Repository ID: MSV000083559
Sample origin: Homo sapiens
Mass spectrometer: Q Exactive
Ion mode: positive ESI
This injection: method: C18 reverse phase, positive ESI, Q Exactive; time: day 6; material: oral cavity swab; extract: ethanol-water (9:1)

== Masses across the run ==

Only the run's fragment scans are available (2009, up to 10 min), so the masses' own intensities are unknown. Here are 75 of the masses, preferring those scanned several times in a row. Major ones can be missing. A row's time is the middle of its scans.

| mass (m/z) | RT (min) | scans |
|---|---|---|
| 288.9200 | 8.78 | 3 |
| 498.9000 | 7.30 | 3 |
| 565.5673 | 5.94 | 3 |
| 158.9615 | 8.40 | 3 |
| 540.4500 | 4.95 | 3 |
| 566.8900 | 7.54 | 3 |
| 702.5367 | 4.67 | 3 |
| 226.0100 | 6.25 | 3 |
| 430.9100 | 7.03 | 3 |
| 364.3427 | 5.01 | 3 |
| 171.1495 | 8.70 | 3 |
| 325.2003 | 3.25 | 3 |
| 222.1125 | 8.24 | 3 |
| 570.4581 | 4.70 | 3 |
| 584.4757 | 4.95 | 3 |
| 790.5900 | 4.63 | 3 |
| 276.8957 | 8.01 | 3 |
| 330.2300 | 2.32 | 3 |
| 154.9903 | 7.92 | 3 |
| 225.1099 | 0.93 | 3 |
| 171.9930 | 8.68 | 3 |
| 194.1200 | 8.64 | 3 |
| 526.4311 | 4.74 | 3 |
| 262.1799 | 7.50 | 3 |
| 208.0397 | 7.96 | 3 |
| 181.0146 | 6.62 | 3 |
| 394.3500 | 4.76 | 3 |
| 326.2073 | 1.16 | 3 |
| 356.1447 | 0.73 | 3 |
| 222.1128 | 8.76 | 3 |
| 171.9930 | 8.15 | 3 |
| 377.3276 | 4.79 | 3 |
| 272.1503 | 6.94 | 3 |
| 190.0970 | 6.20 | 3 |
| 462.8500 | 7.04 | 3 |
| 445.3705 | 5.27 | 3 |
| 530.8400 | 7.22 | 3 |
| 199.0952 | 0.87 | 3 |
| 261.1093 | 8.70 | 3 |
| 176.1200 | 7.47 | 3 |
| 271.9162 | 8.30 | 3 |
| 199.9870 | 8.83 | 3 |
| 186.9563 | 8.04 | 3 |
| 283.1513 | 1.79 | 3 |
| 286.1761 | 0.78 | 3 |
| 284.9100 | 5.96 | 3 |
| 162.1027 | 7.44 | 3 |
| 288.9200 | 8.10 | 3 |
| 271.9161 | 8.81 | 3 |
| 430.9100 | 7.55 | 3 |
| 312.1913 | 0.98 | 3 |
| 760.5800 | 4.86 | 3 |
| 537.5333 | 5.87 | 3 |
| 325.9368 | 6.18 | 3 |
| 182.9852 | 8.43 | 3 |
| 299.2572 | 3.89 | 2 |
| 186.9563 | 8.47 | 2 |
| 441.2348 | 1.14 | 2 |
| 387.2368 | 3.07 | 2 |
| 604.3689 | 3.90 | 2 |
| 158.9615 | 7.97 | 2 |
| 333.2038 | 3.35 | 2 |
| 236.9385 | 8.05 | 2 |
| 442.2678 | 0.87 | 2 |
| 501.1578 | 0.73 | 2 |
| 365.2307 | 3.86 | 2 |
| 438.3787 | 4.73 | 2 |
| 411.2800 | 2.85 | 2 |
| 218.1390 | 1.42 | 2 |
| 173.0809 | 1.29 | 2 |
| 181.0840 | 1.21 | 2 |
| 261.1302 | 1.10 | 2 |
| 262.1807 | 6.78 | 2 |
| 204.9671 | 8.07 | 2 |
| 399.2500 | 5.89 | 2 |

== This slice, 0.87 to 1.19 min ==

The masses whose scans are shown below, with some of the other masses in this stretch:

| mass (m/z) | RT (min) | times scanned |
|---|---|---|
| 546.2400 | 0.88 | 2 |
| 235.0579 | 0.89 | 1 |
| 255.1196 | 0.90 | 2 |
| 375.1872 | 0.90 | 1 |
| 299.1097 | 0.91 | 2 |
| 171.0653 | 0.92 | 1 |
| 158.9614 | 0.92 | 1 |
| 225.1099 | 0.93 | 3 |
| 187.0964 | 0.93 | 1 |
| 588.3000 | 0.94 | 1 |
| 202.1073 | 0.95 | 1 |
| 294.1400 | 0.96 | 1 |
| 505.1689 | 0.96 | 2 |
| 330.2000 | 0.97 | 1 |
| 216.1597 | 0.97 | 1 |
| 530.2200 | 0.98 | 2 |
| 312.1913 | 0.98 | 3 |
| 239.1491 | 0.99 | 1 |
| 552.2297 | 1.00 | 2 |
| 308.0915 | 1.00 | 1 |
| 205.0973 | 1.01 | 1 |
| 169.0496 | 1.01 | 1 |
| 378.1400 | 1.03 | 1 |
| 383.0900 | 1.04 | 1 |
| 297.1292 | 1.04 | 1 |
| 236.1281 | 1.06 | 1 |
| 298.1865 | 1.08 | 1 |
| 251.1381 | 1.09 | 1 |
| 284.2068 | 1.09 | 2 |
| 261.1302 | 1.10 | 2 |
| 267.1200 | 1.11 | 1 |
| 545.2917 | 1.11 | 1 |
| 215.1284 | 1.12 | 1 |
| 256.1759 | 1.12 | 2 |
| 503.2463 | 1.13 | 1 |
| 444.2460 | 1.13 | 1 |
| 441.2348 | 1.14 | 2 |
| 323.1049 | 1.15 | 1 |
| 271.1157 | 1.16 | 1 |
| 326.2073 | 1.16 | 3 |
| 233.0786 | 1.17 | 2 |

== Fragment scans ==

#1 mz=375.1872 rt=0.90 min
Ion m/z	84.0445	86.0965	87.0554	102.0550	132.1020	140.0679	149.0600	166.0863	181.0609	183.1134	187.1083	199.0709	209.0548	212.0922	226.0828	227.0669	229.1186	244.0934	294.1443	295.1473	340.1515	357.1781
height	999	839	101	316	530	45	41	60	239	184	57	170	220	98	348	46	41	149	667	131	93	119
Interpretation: Ion C15H27N4O7+, likely [M+H]+ of C15H26N4O7; structure open. Estimated probability 0.99. Likely class: Polypeptides.
Peak formulas, by exact mass: 84.0445: C4H6NO+ | 86.0965: C5H12N+ | 87.0554: C3H7N2O+ | 102.0550: C4H8NO2+ | 132.1020: C6H14NO2+ | 149.0600: C9H9O2+ | 166.0863: C9H12NO2+ | 181.0609: C8H9N2O3+ (C7H18N2O4 lost) | 183.1134: C9H15N2O2+ (C6H12N2O5 lost) | 187.1083: C8H15N2O3+ (C7H12N2O4 lost) | 199.0709: C8H11N2O4+ (C7H16N2O3 lost) | 212.0922: C10H14NO4+ (C5H13N3O3 lost) | 226.0828: C9H12N3O4+ (C6H15NO3 lost) | 227.0669: C9H11N2O5+ (C6H16N2O2 lost) | 229.1186: C10H17N2O4+ (C5H10N2O3 lost) | 244.0934: C9H14N3O5+ (C6H13NO2 lost) | 294.1443: C14H20N3O4+ | 340.1515: C15H22N3O6+ (H2O + NH3 lost) | 357.1781: C15H25N4O6+ (H2O lost)

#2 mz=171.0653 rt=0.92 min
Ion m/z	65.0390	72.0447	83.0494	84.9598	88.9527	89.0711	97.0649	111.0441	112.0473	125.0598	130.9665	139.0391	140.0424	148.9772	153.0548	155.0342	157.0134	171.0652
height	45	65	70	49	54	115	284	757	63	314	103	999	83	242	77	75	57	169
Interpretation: Ion C8H11O4+, likely [M+H]+ of C8H10O4; structure open. Estimated probability 0.98.
Peak formulas, by exact mass: 65.0390: C5H5+ (C3H6O4 lost) | 83.0494: C5H7O+ (C3H4O3 lost) | 97.0649: C6H9O+ (C2H2O3 lost) | 111.0441: C6H7O2+ (C2H4O2 lost) | 125.0598: C7H9O2+ (CH2O2 lost) | 139.0391: C7H7O3+ (CH4O lost) | 153.0548: C8H9O3+ (H2O lost) | 155.0342: C7H7O4+ (CH4 lost) | 171.0652: C8H11O4+ precursor

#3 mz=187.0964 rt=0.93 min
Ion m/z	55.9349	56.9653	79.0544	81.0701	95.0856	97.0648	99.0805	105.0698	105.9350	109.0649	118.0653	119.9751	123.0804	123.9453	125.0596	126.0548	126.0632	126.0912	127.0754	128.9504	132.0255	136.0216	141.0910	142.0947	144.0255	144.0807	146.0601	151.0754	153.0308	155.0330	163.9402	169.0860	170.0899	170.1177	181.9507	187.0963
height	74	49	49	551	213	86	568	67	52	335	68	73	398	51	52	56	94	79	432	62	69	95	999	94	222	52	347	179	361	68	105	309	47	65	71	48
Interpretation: Ion formula C9H15O4+; adduct and structure open. Estimated probability 1.00.
Peak formulas, by exact mass: 79.0544: C6H7+ (C3H8O4 lost) | 81.0701: C6H9+ (C3H6O4 lost) | 95.0856: C7H11+ (C2H4O4 lost) | 97.0648: C6H9O+ (C3H6O3 lost) | 99.0805: C6H11O+ (C3H4O3 lost) | 105.0698: C8H9+ | 109.0649: C7H9O+ (C2H6O3 lost) | 123.0804: C8H11O+ (CH2O2 + H2O lost) | 125.0596: C7H9O2+ (C2H6O2 lost) | 127.0754: C7H11O2+ (C2H4O2 lost) | 141.0910: C8H13O2+ (CH2O2 lost) | 151.0754: C9H11O2+ (2 H2O lost) | 169.0860: C9H13O3+ (H2O lost) | 187.0963: C9H15O4+ precursor

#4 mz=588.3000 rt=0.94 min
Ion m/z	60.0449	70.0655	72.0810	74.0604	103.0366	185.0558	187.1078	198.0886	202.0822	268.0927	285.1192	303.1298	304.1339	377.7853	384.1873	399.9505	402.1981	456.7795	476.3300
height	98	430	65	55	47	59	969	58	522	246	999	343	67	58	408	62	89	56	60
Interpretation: Ion C24H42N7O10+, likely [M+H]+ of C24H41N7O10; structure open. Estimated probability 0.96. Likely class: Carboxylic acids and derivatives.
Peak formulas, by exact mass: 60.0449: C2H6NO+ | 70.0655: C4H8N+ | 72.0810: C4H10N+ | 74.0604: C3H8NO+ | 185.0558: C7H9N2O4+ | 187.1078: C8H15N2O3+ | 202.0822: C7H12N3O4+ | 402.1981: C16H28N5O7+ (C8H14N2O3 lost)

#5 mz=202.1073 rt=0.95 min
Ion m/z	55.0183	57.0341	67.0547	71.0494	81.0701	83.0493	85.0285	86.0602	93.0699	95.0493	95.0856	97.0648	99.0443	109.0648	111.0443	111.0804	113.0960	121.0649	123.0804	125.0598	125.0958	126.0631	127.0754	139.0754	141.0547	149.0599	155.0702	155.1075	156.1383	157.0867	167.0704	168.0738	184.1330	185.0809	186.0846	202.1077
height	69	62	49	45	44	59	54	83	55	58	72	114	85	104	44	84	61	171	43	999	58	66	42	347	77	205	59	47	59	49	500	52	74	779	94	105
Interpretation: Ion formula C9H16NO4+; adduct and structure open. Estimated probability 1.00.
Peak formulas, by exact mass: 55.0183: C3H3O+ (C6H13NO3 lost) | 57.0341: C3H5O+ (C6H11NO3 lost) | 67.0547: C5H7+ (C4H9NO4 lost) | 71.0494: C4H7O+ (C5H9NO3 lost) | 81.0701: C6H9+ (C3H7NO4 lost) | 83.0493: C5H7O+ (C4H9NO3 lost) | 85.0285: C4H5O2+ (C5H11NO2 lost) | 93.0699: C7H9+ (C2H7NO4 lost) | 95.0493: C6H7O+ (C3H9NO3 lost) | 95.0856: C7H11+ (C2H5NO4 lost) | 97.0648: C6H9O+ (C3H7NO3 lost) | 99.0443: C5H7O2+ (C4H9NO2 lost) | 109.0648: C7H9O+ (C2H7NO3 lost) | 111.0443: C6H7O2+ (C3H9NO2 lost) | 111.0804: C7H11O+ (C2H5NO3 lost) | 113.0960: C7H13O+ (C2H3NO3 lost) | 121.0649: C8H9O+ | 123.0804: C8H11O+ (CH5NO3 lost) | 125.0598: C7H9O2+ (C2H7NO2 lost) | 125.0958: C8H13O+ (CH3NO3 lost) | 127.0754: C7H11O2+ (C2H5NO2 lost) | 139.0754: C8H11O2+ (CH5NO2 lost) | 141.0547: C7H9O3+ (C2H7NO lost) | 149.0599: C9H9O2+ (2 H2O + NH3 lost) | 155.0702: C8H11O3+ (CH5NO lost) | 157.0867: C8H13O3+ (CH3NO lost) | 167.0704: C9H11O3+ (H2O + NH3 lost) | 185.0809: C9H13O4+ (NH3 lost) | 202.1077: C9H16NO4+ precursor

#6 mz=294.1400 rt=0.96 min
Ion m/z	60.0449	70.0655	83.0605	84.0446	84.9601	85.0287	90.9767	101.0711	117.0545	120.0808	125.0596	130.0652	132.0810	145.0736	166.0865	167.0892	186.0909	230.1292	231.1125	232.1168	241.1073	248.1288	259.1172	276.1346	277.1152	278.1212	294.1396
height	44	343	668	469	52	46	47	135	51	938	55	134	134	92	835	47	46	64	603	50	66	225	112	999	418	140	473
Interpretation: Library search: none. Formula: undetermined. Low-mass fragments fit 101.0711 C4H9N2O+, 84.0446 C4H6NO+, 83.0605 C4H7N2+, 70.0655 C4H8N+. Possible markers: 84.0446 (glutamate or glutamine fragment), 70.0655 (proline immonium).

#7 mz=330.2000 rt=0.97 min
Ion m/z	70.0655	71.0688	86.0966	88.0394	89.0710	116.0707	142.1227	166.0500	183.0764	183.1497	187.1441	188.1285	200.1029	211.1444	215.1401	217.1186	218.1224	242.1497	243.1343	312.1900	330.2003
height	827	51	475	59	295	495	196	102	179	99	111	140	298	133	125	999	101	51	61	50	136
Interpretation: Tentatively Ile-Thr-Pro, CCC(C)C(N)C(=O)NC(C(=O)N1CCCC1C(=O)O)C(C)O or a related isomer (C15H27N3O5, [M+H]+). Estimated probability 0.51. Likely class: Carboxylic acids and derivatives.
Structure candidates for C15H27N3O5 [M+H]+, most likely first: Ile-Thr-Pro, CCC(C)C(N)C(=O)NC(C(=O)N1CCCC1C(=O)O)C(C)O, p=0.09 | Leu-Thr-Pro, CC(C)CC(N)C(=O)NC(C(=O)N1CCCC1C(=O)O)C(C)O, p=0.07 | other, p=0.84
Peak formulas, by exact mass: 70.0655: C4H8N+ | 86.0966: C5H12N+ | 88.0394: C3H6NO2+ | 89.0710: C3H9N2O+ | 116.0707: C5H10NO2+ | 142.1227: C8H16NO+ (C7H12N2O4 lost) | 166.0500: C8H8NO3+ | 183.0764: C8H11N2O3+ (C7H17NO2 lost) | 183.1497: C10H19N2O+ (C5H9NO4 lost) | 187.1441: C9H19N2O2+ (C6H9NO3 lost) | 188.1285: C9H18NO3+ (C6H10N2O2 lost) | 200.1029: C8H14N3O3+ (C7H14O2 lost) | 211.1444: C11H19N2O2+ (C4H9NO3 lost) | 215.1401: C10H19N2O3+ (C5H9NO2 lost) | 217.1186: C9H17N2O4+ (C6H11NO lost) | 242.1497: C11H20N3O3+ (C4H8O2 lost) | 243.1343: C11H19N2O4+ (C4H9NO lost) | 312.1900: C15H26N3O4+ (H2O lost) | 330.2003: C15H28N3O5+ precursor

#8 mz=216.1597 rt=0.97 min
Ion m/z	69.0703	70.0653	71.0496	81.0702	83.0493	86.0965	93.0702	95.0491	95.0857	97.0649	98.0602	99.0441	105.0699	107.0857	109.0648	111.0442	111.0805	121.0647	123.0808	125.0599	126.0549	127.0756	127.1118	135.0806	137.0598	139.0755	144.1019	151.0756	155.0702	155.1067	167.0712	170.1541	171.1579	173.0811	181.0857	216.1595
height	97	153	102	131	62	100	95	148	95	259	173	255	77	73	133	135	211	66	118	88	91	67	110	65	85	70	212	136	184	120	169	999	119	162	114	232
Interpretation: Ion C11H22NO3+, likely [M+H]+ of C11H21NO3; structure open. Estimated probability 0.94.
Structure candidates for C11H21NO3 [M+H]+, most likely first: 2-amino-8-oxoundecanoic acid, CCCC(=O)CCCCCC(N)C(=O)O, p=0.05 | CC(=O)CC(C)NC(CC(C)C)C(=O)O, p=0.04 | 2-amino-10-oxoundecanoic acid, CC(=O)CCCCCCCC(N)C(=O)O, p=0.04 | CCC(C)C(NC(C)CC(C)=O)C(=O)O, p=0.03 | other, p=0.84
Peak formulas, by exact mass: 69.0703: C5H9+ (C6H13NO3 lost) | 70.0653: C4H8N+ (C7H14O3 lost) | 71.0496: C4H7O+ (C7H15NO2 lost) | 81.0702: C6H9+ (C5H13NO3 lost) | 83.0493: C5H7O+ (C6H15NO2 lost) | 86.0965: C5H12N+ (C6H10O3 lost) | 93.0702: C7H9+ | 95.0491: C6H7O+ | 95.0857: C7H11+ (C4H11NO3 lost) | 97.0649: C6H9O+ (C5H13NO2 lost) | 98.0602: C5H8NO+ (C6H14O2 lost) | 99.0441: C5H7O2+ (C6H15NO lost) | 105.0699: C8H9+ | 107.0857: C8H11+ | 109.0648: C7H9O+ | 111.0442: C6H7O2+ | 111.0805: C7H11O+ (C4H11NO2 lost) | 121.0647: C8H9O+ | 123.0808: C8H11O+ | 127.0756: C7H11O2+ (C4H11NO lost) | 127.1118: C8H15O+ (C3H7NO2 lost) | 135.0806: C9H11O+ | 139.0755: C8H11O2+ | 144.1019: C7H14NO2+ (C4H8O lost) | 155.1067: C9H15O2+ (C2H7NO lost) | 170.1541: C10H20NO+ (CH2O2 lost) | 216.1595: C11H22NO3+ precursor

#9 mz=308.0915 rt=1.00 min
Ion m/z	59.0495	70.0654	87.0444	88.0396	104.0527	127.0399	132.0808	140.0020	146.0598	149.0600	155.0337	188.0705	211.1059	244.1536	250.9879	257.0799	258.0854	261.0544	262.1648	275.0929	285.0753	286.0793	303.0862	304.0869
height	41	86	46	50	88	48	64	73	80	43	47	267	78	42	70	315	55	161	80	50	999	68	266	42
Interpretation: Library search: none. Formula: undetermined. Low-mass fragments fit 88.0396 C3H6NO2+, 70.0654 C4H8N+.

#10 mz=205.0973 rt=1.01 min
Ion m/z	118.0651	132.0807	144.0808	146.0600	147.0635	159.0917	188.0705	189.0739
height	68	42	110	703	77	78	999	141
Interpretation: [M+H]+, C11H12N2O2, NC(Cc1c[nH]c2ccccc12)C(=O)O, Tryptophan [level 2] Ambiguous: O=C(O)CNCc1c[nH]c2ccccc12 fits too.
Peak formulas, by exact mass: 118.0651: C8H8N+ (C3H5NO2 lost) | 132.0807: C9H10N+ (C2H3NO2 lost) | 144.0808: C10H10N+ (CH3NO2 lost) | 146.0600: C9H8NO+ (C2H5NO lost) | 159.0917: C10H11N2+ (CH2O2 lost) | 188.0705: C11H10NO2+ (NH3 lost)

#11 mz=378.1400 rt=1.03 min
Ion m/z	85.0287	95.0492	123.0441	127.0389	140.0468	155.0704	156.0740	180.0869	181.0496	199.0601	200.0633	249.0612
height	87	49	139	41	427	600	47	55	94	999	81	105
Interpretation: [M+NH4]+ of C15H20O10: Glucosyringic acid, COc1cc(C(=O)O)cc(OC)c1OC1OC(CO)C(O)C(O)C1O, or an isomer much like it. Estimated probability 0.94. Likely class: Tannins.
Structure candidates for C15H20O10 [M+NH4]+, most likely first: Glucosyringic acid, COc1cc(C(=O)O)cc(OC)c1OC1OC(CO)C(O)C(O)C1O, p=0.40 | Benzoic acid + 1O, 2MeO, O-Hex, COc1cc(C(=O)OC2OC(CO)C(O)C(O)C2O)cc(OC)c1O, p=0.12 | other, p=0.48
Peak formulas, by exact mass: 85.0287: C4H5O2+ | 95.0492: C6H7O+ | 123.0441: C7H7O2+ | 127.0389: C6H7O3+ | 140.0468: C7H8O3+• | 155.0704: C8H11O3+ | 180.0869: C6H14NO5+ (C9H10O5 lost) | 181.0496: C9H9O4+ (C6H15NO6 lost) | 199.0601: C9H11O5+ (C6H13NO5 lost) | 249.0612: C9H13O8+ (C6H11NO2 lost)

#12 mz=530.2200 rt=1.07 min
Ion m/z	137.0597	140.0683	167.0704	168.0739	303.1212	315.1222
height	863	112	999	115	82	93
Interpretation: Ion C24H36NO12+, likely [M+NH4]+ of C24H32O12; structure open. Estimated probability 0.99.
Peak formulas, by exact mass: 137.0597: C8H9O2+ | 167.0704: C9H11O3+ | 303.1212: C17H19O5+

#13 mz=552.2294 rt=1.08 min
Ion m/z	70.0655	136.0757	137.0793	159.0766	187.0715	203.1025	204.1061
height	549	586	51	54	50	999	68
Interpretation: Tentatively CC(NC(=O)C(N)CC(=O)O)C(=O)NC(Cc1ccc(O)cc1)C(=O)N1CCCC1C(=O)NC(CO)C(=O)O or a related isomer (C24H33N5O10, [M+H]+). Estimated probability 0.52.
Structure candidates for C24H33N5O10 [M+H]+, most likely first: CC(NC(=O)C(N)CC(=O)O)C(=O)NC(Cc1ccc(O)cc1)C(=O)N1CCCC1C(=O)NC(CO)C(=O)O, p=0.24 | NCC(=O)NC(CCC(=O)O)C(=O)NC(Cc1ccc(O)cc1)C(=O)N1CCCC1C(=O)NC(CO)C(=O)O (in silico), p=0.03 | other, p=0.73
Peak formulas, by exact mass: 70.0655: C4H8N+ | 136.0757: C8H10NO+ | 159.0766: C6H11N2O3+ | 187.0715: C7H11N2O4+ | 203.1025: C8H15N2O4+

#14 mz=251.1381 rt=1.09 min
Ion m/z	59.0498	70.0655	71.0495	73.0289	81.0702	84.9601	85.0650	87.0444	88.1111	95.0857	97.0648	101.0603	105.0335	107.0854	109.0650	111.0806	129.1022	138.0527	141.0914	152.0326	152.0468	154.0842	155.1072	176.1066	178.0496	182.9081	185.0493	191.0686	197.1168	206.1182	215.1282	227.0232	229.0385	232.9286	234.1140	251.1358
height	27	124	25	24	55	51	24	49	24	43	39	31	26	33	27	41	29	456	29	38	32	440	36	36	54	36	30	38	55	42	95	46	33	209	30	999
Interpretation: Ion formula probably C11H20N2NaO3+. Another ion of the same compound would help confirm this. Estimated probability 0.62.
Peak formulas, by exact mass: 59.0498: C3H7O+ (C8H13N2NaO2 lost) | 70.0655: C4H8N+ (C7H12NNaO3 lost) | 71.0495: C4H7O+ (C7H13N2NaO2 lost) | 73.0289: C3H5O2+ (C8H15N2NaO lost) | 81.0702: C6H9+ (C5H11N2NaO3 lost) | 85.0650: C5H9O+ (C6H11N2NaO2 lost) | 87.0444: C4H7O2+ (C7H13N2NaO lost) | 95.0857: C7H11+ (C4H9N2NaO3 lost) | 97.0648: C6H9O+ (C5H11N2NaO2 lost) | 101.0603: C5H9O2+ (C6H11N2NaO lost) | 105.0335: C7H5O+ | 107.0854: C8H11+ (C3H9N2NaO3 lost) | 109.0650: C7H9O+ (C4H11N2NaO2 lost) | 111.0806: C7H11O+ (C4H9N2NaO2 lost) | 129.1022: C6H13N2O+ (C5H7NaO2 lost) | 138.0527: C5H9NNaO2+ (C6H11NO lost) | 141.0914: C8H13O2+ (C3H7N2NaO lost) | 152.0326: C5H7NNaO3+ (C6H13N lost) | 154.0842: C6H13NNaO2+ (C5H7NO lost) | 155.1072: C9H15O2+ (C2H5N2NaO lost) | 176.1066: C11H14NO+ | 191.0686: C9H12NaO3+ (C2H8N2 lost) | 197.1168: C11H17O3+ (H3N2Na lost) | 251.1358: C11H20N2NaO3+ precursor

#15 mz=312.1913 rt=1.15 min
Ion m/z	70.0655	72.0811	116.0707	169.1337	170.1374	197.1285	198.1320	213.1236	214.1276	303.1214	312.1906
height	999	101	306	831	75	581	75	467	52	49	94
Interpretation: Comes out with scan 7, and the two masses fit one molecule, C15H27N3O5, as [M+H]+ there and [M+H-H2O]+ here. Going by this scan only: Level 2: Val-pro-pro | C15H25N3O4 | [M+H]+ | C1CCC(C(=O)N2CCCC2C(=O)O)N1C(=O)C(N)C(C)C.
Peak formulas, by exact mass: 70.0655: C4H8N+ pyrrolinium (proline/pyrrolidine immonium) | 72.0811: C4H10N+ valine immonium | 116.0707: C5H10NO2+ (piece *N1CCCC1C(=O)O) | 169.1337: C9H17N2O+ (piece *C1CCCN1C(=O)C(N)C(C)C) | 197.1285: C10H17N2O2+ (piece *C(=O)C1CCCN1C(=O)C(N)C(C)C) | 213.1236: C10H17N2O3+ (piece *N1CCCC1C(=O)N1CCCC1C(=O)O) | 312.1906: C15H26N3O4+ precursor

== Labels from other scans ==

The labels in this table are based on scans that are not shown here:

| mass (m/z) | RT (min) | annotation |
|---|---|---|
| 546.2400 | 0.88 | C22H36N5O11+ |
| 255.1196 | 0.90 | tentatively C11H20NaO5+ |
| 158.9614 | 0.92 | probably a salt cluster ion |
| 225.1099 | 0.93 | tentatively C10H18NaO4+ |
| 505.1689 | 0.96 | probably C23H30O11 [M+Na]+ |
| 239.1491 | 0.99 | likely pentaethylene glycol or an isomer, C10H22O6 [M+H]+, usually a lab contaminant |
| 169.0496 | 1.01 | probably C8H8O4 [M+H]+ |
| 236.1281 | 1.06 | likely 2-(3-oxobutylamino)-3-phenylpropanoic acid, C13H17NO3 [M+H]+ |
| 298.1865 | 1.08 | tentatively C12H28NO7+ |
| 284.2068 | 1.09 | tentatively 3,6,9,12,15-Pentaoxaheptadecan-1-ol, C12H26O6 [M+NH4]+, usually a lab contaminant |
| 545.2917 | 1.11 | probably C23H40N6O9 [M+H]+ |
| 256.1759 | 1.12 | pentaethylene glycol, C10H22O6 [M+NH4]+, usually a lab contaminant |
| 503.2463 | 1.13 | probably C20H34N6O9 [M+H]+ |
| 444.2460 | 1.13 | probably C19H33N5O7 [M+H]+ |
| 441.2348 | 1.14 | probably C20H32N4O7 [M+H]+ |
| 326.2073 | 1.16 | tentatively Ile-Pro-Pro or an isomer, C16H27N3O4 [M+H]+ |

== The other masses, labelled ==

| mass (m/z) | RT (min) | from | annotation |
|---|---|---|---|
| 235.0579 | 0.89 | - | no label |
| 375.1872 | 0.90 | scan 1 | probably C15H26N4O7 [M+H]+ |
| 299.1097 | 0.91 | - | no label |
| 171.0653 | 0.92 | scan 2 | probably C8H10O4 [M+H]+ |
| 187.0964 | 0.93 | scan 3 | C9H15O4+ |
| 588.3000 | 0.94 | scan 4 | probably C24H41N7O10 [M+H]+ |
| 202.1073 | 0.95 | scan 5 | C9H16NO4+ |
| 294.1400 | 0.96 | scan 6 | no label |
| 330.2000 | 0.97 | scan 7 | tentatively Ile-Thr-Pro or an isomer, C15H27N3O5 [M+H]+ |
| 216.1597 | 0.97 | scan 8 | probably C11H21NO3 [M+H]+ |
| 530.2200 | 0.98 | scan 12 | probably C24H32O12 [M+NH4]+ |
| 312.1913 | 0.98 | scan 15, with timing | putatively Val-pro-pro, C15H25N3O4 [M+H]+, though it may just be [M+H-H2O]+ of the molecule that gives 330.2000 (tentatively Ile-Thr-Pro or an isomer) |
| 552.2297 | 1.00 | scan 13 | tentatively CC(NC(=O)C(N)CC(=O)O)C(=O)NC(Cc1ccc(O)cc1)C(=O)N1CCCC1C(=O)NC(CO)C(=O)O or an isomer, C24H33N5O10 [M+H]+ |
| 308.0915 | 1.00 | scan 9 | no label |
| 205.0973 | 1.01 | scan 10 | putatively Tryptophan or an isomer, C11H12N2O2 [M+H]+ |
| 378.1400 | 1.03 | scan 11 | Glucosyringic acid or an isomer, C15H20O10 [M+NH4]+ |
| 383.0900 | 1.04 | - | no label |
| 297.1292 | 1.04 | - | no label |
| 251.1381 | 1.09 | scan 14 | tentatively C11H20N2NaO3+ |
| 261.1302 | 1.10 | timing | probably [M+Na]+ of the molecule that gives 256.1759 (pentaethylene glycol), usually a lab contaminant |
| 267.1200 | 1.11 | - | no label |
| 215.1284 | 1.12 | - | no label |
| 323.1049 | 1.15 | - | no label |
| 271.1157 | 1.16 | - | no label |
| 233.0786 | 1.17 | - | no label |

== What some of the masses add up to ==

- At 1.12 min, 2 masses probably come from one molecule, pentaethylene glycol (C10H22O6), usually a lab contaminant: 256.1759 [M+NH4]+ and 261.1302 [M+Na]+.